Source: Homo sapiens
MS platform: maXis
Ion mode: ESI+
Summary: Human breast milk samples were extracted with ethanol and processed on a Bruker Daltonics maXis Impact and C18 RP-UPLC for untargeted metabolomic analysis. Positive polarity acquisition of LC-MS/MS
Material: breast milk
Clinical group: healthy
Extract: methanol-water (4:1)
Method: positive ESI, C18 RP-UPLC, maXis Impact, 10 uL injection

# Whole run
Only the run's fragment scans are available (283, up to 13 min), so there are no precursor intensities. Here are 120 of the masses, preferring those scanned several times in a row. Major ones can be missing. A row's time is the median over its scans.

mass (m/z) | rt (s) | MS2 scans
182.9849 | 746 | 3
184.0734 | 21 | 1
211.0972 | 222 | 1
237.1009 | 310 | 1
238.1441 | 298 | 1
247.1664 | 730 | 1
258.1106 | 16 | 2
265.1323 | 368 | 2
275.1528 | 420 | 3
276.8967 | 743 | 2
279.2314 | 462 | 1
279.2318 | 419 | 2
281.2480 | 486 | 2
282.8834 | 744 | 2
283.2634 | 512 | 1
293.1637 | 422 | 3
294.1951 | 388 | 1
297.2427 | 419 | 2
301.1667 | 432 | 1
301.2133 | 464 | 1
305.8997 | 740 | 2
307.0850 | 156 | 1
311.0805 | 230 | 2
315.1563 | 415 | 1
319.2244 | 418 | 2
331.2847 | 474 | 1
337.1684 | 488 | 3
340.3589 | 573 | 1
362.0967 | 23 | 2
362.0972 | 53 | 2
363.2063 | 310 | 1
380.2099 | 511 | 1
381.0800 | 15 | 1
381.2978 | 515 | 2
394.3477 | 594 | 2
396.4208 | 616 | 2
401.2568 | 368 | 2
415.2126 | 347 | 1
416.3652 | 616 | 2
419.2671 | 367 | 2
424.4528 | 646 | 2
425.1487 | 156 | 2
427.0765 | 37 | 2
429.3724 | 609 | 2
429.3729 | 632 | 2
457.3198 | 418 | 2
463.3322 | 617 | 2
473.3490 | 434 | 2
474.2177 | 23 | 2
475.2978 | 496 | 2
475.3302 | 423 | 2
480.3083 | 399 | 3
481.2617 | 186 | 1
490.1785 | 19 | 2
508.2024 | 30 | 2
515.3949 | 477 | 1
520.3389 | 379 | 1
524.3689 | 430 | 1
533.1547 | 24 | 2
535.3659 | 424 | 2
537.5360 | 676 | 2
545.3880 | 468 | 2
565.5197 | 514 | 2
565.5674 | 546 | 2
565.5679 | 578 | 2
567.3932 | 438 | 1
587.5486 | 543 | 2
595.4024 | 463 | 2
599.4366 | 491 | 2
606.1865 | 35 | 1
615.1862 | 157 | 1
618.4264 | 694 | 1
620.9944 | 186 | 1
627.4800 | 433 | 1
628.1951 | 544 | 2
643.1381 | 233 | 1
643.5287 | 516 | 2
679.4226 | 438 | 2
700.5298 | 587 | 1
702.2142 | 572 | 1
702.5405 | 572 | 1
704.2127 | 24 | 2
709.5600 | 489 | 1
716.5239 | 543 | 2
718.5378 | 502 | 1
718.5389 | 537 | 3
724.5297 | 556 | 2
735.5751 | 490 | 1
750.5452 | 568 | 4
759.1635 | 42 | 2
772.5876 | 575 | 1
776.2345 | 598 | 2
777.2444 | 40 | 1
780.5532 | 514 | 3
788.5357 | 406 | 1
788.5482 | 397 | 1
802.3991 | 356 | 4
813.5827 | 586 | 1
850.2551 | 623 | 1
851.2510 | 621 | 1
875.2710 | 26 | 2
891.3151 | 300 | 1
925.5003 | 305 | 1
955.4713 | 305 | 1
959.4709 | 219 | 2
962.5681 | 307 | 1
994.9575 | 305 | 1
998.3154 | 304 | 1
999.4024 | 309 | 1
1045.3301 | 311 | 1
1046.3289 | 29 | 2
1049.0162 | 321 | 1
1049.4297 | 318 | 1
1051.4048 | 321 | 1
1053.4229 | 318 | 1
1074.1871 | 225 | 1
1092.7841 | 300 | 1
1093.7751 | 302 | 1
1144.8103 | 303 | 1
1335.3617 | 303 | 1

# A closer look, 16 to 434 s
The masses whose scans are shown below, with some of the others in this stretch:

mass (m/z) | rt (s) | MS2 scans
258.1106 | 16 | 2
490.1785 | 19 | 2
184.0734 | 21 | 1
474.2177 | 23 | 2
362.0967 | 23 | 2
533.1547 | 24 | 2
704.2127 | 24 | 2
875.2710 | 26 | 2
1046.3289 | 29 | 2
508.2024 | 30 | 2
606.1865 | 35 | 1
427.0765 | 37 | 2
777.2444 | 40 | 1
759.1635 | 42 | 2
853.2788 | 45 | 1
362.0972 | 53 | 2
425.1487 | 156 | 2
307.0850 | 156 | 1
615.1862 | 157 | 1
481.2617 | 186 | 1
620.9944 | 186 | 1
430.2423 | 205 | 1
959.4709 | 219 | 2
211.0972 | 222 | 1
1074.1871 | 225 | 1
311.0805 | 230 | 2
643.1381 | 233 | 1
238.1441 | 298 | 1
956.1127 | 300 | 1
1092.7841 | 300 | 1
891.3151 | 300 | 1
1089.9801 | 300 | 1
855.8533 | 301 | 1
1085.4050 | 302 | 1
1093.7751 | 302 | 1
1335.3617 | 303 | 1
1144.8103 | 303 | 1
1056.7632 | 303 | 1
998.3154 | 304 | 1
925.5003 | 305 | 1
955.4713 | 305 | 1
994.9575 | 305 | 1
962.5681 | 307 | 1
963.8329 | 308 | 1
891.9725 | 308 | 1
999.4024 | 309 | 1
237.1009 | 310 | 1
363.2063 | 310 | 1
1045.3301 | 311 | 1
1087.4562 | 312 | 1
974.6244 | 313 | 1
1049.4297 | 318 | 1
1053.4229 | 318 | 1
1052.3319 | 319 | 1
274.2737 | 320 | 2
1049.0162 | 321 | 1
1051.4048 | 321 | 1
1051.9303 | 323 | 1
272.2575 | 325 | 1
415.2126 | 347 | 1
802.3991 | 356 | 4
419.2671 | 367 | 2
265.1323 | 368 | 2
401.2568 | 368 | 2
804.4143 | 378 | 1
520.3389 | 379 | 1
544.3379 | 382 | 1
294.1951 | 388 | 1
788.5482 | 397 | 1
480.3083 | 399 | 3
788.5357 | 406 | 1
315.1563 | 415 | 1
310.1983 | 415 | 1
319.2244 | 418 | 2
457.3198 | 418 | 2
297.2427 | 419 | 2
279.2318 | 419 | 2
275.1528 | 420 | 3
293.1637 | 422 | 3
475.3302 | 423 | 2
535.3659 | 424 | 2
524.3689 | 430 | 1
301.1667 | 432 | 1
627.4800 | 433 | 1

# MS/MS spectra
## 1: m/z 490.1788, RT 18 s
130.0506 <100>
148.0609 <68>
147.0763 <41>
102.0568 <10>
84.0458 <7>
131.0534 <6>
Likely magnesium adduct ion: MgC17H30N4O11+.

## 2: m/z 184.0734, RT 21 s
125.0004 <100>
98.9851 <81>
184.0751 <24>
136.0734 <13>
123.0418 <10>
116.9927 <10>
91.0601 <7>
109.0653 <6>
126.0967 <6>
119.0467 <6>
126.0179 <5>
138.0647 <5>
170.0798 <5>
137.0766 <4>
The ion is C5H15NO4P+. A better scan would help confirm this.
Assigned peaks: 184.0751 C5H15NO4P+ (precursor); 125.0004 C2H6O4P+ (C3H9N lost); 98.9851 H4O4P+ (C5H11N lost)

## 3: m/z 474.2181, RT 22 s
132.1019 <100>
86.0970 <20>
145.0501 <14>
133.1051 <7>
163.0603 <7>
Low-mass fragments fit 132.1019 C6H14NO2+, 86.0970 C5H12N+.

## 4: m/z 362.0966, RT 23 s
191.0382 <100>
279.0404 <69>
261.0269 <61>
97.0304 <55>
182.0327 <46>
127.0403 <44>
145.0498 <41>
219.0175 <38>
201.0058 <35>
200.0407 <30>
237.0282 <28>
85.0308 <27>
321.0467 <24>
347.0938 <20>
Precursor loses C6H12O6 to 182.0327.

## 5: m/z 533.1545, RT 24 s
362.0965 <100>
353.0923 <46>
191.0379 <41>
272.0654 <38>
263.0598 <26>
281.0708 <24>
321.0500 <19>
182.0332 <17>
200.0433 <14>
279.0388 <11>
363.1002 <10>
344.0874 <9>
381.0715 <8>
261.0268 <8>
Precursor loses C6H12O6 to 353.0923. Formula candidates: C20H29N4O11S+ 0.16.

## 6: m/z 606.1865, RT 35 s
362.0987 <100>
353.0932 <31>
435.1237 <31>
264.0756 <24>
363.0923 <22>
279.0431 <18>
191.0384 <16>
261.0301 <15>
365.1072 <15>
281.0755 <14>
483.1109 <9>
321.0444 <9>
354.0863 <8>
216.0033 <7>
Tentative composition C27H28N9O6S+.
Chance of each structure for C27H27N9O6S [M+H]+: Tezosentan, COc1ccccc1Oc1c(NS(=O)(=O)c2ccc(C(C)C)cn2)nc(-c2ccnc(-c3nn[nH]n3)c2)nc1OCCO (0.35); none of these (0.65)
Assigned peaks: 191.0384 C8H7N4S+

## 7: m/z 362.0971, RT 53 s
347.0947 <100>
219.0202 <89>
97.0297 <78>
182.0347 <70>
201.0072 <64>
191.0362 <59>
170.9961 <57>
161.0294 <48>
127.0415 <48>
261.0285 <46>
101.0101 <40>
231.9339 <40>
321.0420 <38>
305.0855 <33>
Precursor loses C6H12O6 to 182.0347.

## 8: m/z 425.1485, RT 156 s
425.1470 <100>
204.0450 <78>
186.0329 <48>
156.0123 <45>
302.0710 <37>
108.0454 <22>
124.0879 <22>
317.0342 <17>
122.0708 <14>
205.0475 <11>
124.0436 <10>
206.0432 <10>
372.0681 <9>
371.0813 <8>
Tentative composition C18H25N4O6S+.
Chance of each structure for C18H24N4O6S [M+H]+: Cc1cc(C)nc(NS(=O)(=O)c2ccc(NC3OC(C)C(O)C(O)C3O)cc2)n1 (in silico) (0.15); none of these (0.85)
Assigned peaks: 425.1470 C18H25N4O6S+ (precursor); 317.0342 C15H11NO5S+•; 302.0710 C15H14N2O3S+•; 206.0432 C8H6N4O3+•; 156.0123 C6H6NO2S+; 124.0436 C3H10NO2S+; 122.0708 C6H8N3+

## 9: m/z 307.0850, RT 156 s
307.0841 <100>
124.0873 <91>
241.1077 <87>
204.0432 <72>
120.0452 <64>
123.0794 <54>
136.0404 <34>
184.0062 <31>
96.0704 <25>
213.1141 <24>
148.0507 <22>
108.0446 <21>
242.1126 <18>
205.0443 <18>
Likely Cc1cc(C)nc(NS(=O)(=O)c2ccc(NC=O)cc2)n1 (C13H14N4O3S, [M+H]+).
Chance of each structure for C13H14N4O3S [M+H]+: Cc1cc(C)nc(NS(=O)(=O)c2ccc(NC=O)cc2)n1 (0.71); none of these (0.29)
Assigned peaks: 307.0841 C13H15N4O3S+ (precursor); 241.1077 C13H13N4O+ (H2O2S lost); 213.1141 C12H13N4+ (CH2O3S lost); 204.0432 C6H10N3O3S+ (C7H5N lost); 184.0062 C7H6NO3S+ (C6H9N3 lost); 148.0507 C7H6N3O+ (C6H9NO2S lost); 124.0873 C6H10N3+ (C7H5NO3S lost); 123.0794 C6H9N3+•; 120.0452 C7H6NO+ (C6H9N3O2S lost); 108.0446 C6H6NO+ (C7H9N3O2S lost)

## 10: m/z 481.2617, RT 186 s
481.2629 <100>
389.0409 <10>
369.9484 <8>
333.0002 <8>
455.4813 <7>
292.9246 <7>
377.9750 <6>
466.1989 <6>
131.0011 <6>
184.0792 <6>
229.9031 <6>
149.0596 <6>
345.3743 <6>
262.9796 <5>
The ion is C20H42NaO11+. Another ion of the same compound would help confirm this.

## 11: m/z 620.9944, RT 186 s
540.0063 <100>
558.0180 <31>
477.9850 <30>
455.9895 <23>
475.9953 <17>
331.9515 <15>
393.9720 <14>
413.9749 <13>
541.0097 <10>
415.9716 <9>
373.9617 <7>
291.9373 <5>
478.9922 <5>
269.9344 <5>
Reads as inorganic or metal-containing ion.

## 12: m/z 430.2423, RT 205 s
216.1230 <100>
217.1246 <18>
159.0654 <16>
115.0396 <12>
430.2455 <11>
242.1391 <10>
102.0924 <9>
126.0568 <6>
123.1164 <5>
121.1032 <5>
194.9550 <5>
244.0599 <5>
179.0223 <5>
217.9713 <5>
Tentative composition C21H36NO8+. A better scan would help confirm this.
Assigned peaks: 430.2455 C21H36NO8+ (precursor); 242.1391 C12H20NO4+ (C9H16O4 lost); 216.1230 C10H18NO4+; 159.0654 C7H11O4+; 123.1164 C9H15+; 115.0396 C5H7O3+

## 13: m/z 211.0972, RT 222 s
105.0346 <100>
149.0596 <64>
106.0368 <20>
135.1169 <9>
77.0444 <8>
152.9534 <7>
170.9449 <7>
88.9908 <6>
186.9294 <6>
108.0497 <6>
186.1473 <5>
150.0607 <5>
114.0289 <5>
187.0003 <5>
The ion is C11H15O4+. A better scan would help confirm this.

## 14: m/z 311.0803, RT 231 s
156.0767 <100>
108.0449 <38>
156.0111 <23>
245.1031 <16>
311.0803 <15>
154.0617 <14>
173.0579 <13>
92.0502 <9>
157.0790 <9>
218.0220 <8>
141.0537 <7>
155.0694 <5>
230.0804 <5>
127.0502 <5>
Likely Sulfadimethoxine, COc1cc(NS(=O)(=O)c2ccc(N)cc2)nc(OC)n1 (C12H14N4O4S, [M+H]+).
Chance of each structure for C12H14N4O4S [M+H]+: Sulfadimethoxine, COc1cc(NS(=O)(=O)c2ccc(N)cc2)nc(OC)n1 (0.78); sulphamoprine, COc1cc(OC)nc(NS(=O)(=O)c2ccc(N)cc2)n1 (0.09); Sulfadoxine, COc1ncnc(NS(=O)(=O)c2ccc(N)cc2)c1OC (0.05); none of these (0.08)
Assigned peaks: 311.0803 C12H15N4O4S+ (precursor); 245.1031 C12H13N4O2+ (H2O2S lost); 218.0220 C6H8N3O4S+ (C6H7N lost); 173.0579 C9H7N3O+•; 156.0767 C6H10N3O2+ (C6H5NO2S lost); 156.0111 C6H6NO2S+ (C6H9N3O2 lost); 155.0694 C8H11O3+ (C4H4N4OS lost); 154.0617 C6H8N3O2+ (C6H7NO2S lost); 141.0537 C7H9O3+ (C5H6N4OS lost); 127.0502 C5H7N2O2+ (C7H8N2O2S lost); 108.0449 C6H6NO+; 92.0502 C6H6N+

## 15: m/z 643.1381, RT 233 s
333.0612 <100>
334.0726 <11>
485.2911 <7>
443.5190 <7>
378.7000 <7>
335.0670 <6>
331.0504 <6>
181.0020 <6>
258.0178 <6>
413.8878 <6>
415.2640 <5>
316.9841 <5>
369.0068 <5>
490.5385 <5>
Elutes with scan 14, and together they fit one molecule, C12H14N4O4S, as [M+H]+ there and [2M+Na]+ here. That would make the ion C24H28N8NaO8S2+.

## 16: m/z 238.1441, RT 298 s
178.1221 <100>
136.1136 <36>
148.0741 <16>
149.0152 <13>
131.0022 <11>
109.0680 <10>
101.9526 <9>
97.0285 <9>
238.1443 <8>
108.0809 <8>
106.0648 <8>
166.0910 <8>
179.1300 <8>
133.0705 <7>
Likely formula C13H19NO3 ([M+H]+, ion C13H20NO3+). A better scan would help confirm this.
Assigned peaks: 238.1443 C13H20NO3+ (precursor); 178.1221 C11H16NO+ (C2H4O2 lost); 108.0809 C7H10N+ (C6H10O3 lost); 106.0648 C7H8N+ (C6H12O3 lost); 97.0285 C5H5O2+ (C8H15NO lost)

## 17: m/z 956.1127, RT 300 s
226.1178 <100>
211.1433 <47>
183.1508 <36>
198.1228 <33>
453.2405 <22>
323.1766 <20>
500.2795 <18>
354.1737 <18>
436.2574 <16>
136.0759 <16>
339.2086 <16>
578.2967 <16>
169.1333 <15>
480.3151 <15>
Low-mass fragments fit 136.0759 C8H10NO+.

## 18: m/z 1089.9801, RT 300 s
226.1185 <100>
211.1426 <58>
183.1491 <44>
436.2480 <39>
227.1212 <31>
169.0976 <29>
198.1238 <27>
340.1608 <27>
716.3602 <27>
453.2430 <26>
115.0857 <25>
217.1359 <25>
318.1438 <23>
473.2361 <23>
No confident match or formula.

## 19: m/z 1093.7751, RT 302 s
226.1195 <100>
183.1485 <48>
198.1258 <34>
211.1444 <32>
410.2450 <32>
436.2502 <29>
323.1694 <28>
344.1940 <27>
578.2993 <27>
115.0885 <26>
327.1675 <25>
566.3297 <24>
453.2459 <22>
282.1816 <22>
Unassigned.

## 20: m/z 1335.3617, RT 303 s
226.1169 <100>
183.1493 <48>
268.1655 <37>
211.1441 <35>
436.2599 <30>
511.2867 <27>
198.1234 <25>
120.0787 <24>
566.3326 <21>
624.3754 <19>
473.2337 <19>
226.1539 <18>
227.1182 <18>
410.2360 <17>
No confident match or formula.

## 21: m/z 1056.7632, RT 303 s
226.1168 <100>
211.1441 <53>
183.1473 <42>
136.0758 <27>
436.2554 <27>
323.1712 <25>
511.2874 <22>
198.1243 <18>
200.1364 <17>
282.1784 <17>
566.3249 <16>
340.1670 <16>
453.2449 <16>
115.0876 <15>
Low-mass fragments fit 136.0758 C8H10NO+.

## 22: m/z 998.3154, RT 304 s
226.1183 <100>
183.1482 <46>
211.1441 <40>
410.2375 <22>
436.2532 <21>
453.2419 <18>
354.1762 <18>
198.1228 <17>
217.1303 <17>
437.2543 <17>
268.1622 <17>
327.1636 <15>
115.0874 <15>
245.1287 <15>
Low-mass fragments fit 115.0874 C5H11N2O+.

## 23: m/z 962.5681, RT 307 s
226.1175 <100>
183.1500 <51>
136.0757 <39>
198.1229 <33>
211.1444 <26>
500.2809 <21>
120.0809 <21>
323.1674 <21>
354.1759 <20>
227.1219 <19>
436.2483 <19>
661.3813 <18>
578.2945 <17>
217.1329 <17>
Low-mass fragments fit 136.0757 C8H10NO+, 120.0809 C8H10N+.

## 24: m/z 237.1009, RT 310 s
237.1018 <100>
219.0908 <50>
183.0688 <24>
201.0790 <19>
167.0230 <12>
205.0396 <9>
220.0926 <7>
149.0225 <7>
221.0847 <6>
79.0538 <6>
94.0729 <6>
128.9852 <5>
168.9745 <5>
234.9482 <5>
Tentative composition C15H13N2O+. A better scan would help confirm this.
Assigned peaks: 237.1018 C15H13N2O+ (precursor); 221.0847 C15H11NO+•; 219.0908 C15H11N2+ (H2O lost); 183.0688 C12H9NO+•; 79.0538 C6H7+ (C9H6N2O lost)

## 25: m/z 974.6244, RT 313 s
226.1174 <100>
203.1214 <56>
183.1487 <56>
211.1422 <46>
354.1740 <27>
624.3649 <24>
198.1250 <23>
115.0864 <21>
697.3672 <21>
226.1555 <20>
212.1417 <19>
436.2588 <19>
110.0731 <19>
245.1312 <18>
Low-mass fragments fit 115.0864 C5H11N2O+.

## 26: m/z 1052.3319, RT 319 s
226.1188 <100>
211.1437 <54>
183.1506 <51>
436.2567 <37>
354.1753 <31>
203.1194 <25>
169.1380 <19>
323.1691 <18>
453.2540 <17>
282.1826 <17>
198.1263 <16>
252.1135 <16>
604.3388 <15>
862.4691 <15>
No confident match or formula.

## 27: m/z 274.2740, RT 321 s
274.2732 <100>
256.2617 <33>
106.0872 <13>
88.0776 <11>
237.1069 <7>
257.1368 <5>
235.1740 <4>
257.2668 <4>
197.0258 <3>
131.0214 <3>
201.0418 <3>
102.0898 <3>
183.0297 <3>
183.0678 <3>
Likely formula C16H35NO2 ([M+H]+, ion C16H36NO2+).

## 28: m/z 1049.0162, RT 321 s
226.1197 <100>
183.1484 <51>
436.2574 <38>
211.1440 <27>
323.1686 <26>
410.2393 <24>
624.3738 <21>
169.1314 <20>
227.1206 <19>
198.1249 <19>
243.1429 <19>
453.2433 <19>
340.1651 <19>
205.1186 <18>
No annotation.

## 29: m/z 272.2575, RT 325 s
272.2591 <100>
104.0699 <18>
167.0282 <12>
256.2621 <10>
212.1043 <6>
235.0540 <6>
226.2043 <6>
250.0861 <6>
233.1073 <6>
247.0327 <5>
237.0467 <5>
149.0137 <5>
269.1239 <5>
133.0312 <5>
Tentative composition C16H34NO2+.

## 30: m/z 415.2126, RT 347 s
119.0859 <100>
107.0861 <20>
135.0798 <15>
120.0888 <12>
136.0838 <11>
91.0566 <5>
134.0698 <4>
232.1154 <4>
Tentative composition C24H31O6+.
Assigned peaks: 135.0798 C9H11O+; 119.0859 C9H11+; 107.0861 C8H11+

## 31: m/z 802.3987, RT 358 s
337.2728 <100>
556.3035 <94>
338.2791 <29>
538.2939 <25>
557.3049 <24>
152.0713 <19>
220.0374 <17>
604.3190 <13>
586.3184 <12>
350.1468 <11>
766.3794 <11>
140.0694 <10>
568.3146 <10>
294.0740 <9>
Precursor loses 2 H2O to 766.3794. Low-mass fragments fit 152.0713 C8H10NO2+.

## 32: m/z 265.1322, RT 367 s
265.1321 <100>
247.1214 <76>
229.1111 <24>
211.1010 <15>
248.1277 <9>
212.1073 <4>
Tentative composition C17H17N2O+. A better scan would help confirm this.

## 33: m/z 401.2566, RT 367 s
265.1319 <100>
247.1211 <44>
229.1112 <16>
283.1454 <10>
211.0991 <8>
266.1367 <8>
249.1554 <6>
Formula candidates: C20H38N2O4P+ 0.11.

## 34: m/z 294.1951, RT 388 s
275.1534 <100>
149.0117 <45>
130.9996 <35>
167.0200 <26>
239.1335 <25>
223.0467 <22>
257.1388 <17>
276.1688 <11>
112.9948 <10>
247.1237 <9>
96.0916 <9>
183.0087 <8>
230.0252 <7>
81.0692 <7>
Low-mass fragments fit 81.0692 C6H9+.

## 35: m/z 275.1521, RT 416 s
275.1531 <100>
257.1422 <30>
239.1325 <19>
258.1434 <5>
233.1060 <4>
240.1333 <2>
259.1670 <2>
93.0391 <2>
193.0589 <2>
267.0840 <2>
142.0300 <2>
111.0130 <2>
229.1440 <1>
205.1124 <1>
Precursor loses H2O to 257.1422, C3H6 to 233.1060.

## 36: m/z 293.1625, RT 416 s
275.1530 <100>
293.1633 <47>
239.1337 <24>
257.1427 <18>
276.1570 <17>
Precursor loses H2O to 275.1530. Formula candidates: C11H25N4O3S+ 0.19.

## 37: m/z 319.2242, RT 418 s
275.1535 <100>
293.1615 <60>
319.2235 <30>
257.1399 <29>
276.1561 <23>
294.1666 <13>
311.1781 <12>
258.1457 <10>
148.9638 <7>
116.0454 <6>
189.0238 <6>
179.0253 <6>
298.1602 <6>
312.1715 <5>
Tentative composition C18H32NaO3+. Another ion of the same compound would help confirm this. Much of the strong signal is not assigned to this ion.

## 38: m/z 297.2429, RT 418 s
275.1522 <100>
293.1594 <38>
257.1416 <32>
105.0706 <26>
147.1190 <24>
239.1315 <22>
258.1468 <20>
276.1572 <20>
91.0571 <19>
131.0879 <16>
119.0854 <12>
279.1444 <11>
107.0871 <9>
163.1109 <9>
Tentative composition C18H33O3+. Much of the strong signal is not assigned to this ion.

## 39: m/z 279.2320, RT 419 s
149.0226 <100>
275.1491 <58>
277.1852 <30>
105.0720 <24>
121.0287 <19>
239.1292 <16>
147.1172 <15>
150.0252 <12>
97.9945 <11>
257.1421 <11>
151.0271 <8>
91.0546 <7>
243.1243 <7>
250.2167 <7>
Tentative composition C18H31O2+. Much of the strong signal is not assigned to this ion.

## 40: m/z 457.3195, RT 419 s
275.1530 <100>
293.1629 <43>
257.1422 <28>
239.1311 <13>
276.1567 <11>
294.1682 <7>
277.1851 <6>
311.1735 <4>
Formula candidates: C24H46N2O4P+ 0.37.

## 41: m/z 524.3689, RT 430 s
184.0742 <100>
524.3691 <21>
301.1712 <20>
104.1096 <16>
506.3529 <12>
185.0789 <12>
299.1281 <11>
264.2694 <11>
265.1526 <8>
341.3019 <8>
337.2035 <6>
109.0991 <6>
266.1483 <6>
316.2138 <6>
Tentative composition C26H55NO7P+.
Assigned peaks: 524.3691 C26H55NO7P+ (precursor); 264.2694 C18H34N+; 184.0742 C5H15NO4P+

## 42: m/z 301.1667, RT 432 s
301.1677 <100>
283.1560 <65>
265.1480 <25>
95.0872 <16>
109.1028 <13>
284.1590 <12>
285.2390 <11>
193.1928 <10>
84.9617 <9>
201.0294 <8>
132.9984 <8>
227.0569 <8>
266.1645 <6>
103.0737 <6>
Precursor loses H2O to 283.1560.

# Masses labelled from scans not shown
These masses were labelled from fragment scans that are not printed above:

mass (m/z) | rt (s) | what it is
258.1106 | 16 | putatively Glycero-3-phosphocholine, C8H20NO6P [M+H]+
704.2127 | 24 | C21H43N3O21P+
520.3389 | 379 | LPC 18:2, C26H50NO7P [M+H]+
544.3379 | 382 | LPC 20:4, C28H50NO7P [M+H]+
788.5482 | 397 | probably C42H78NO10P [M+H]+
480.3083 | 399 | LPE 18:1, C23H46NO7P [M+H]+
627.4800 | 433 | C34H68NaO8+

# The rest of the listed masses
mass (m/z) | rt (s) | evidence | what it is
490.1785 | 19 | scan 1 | probably a magnesium adduct ion
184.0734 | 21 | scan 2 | probably C5H15NO4P+
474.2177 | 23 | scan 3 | unknown
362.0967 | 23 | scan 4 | unknown
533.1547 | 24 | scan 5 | unknown
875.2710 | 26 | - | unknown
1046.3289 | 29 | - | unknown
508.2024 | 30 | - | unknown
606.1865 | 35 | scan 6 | tentatively C27H28N9O6S+
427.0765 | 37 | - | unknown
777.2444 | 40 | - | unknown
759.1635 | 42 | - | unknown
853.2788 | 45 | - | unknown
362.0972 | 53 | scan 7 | unknown
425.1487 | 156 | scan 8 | tentatively C18H25N4O6S+
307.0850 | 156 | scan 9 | likely Cc1cc(C)nc(NS(=O)(=O)c2ccc(NC=O)cc2)n1, C13H14N4O3S [M+H]+
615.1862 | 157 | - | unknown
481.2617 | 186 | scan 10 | probably C20H42NaO11+
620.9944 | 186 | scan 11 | probably an inorganic or metal-containing ion
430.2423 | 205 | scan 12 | tentatively C21H36NO8+
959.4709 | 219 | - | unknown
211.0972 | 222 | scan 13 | probably C11H15O4+
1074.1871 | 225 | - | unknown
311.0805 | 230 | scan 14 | likely Sulfadimethoxine, C12H14N4O4S [M+H]+, often an added standard
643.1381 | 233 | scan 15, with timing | probably [2M+Na]+ of the molecule that gives 311.0805 (likely Sulfadimethoxine), often an added standard
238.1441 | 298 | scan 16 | probably C13H19NO3 [M+H]+
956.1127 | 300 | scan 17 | unknown
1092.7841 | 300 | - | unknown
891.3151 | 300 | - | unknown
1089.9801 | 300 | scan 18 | unknown
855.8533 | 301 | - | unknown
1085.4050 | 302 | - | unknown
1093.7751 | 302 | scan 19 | unknown
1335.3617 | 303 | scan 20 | unknown
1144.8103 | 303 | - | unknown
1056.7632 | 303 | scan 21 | unknown
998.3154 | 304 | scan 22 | unknown
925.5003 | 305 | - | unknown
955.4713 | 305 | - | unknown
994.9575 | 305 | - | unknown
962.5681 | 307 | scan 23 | unknown
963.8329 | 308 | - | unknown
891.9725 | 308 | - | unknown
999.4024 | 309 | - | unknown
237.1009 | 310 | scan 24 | tentatively C15H13N2O+
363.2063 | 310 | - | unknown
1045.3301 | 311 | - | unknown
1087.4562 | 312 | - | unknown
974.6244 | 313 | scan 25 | unknown
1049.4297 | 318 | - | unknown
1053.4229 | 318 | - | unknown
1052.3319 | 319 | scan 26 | unknown
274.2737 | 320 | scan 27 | probably C16H35NO2 [M+H]+
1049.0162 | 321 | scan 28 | unknown
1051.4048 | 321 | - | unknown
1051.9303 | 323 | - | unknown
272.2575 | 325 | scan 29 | tentatively C16H34NO2+
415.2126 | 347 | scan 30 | tentatively C24H31O6+
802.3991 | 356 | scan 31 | unknown
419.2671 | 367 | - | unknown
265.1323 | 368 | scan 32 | tentatively C17H17N2O+
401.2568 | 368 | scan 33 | unknown
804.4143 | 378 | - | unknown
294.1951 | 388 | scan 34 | unknown
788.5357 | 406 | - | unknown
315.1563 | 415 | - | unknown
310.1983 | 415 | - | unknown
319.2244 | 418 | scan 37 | tentatively C18H32NaO3+ (the spectrum may be mixed)
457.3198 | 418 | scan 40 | unknown
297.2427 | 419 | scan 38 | tentatively C18H33O3+ (the spectrum may be mixed)
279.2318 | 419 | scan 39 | tentatively C18H31O2+ (the spectrum may be mixed)
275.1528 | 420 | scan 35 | unknown
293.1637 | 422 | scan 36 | unknown
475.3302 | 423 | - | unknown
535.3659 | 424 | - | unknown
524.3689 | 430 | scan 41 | tentatively C26H55NO7P+
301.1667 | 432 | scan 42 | unknown

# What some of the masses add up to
- At 230 s, 2 masses probably come from one molecule, likely Sulfadimethoxine (C12H14N4O4S), often an added standard: 311.0805 [M+H]+ and 643.1381 [2M+Na]+.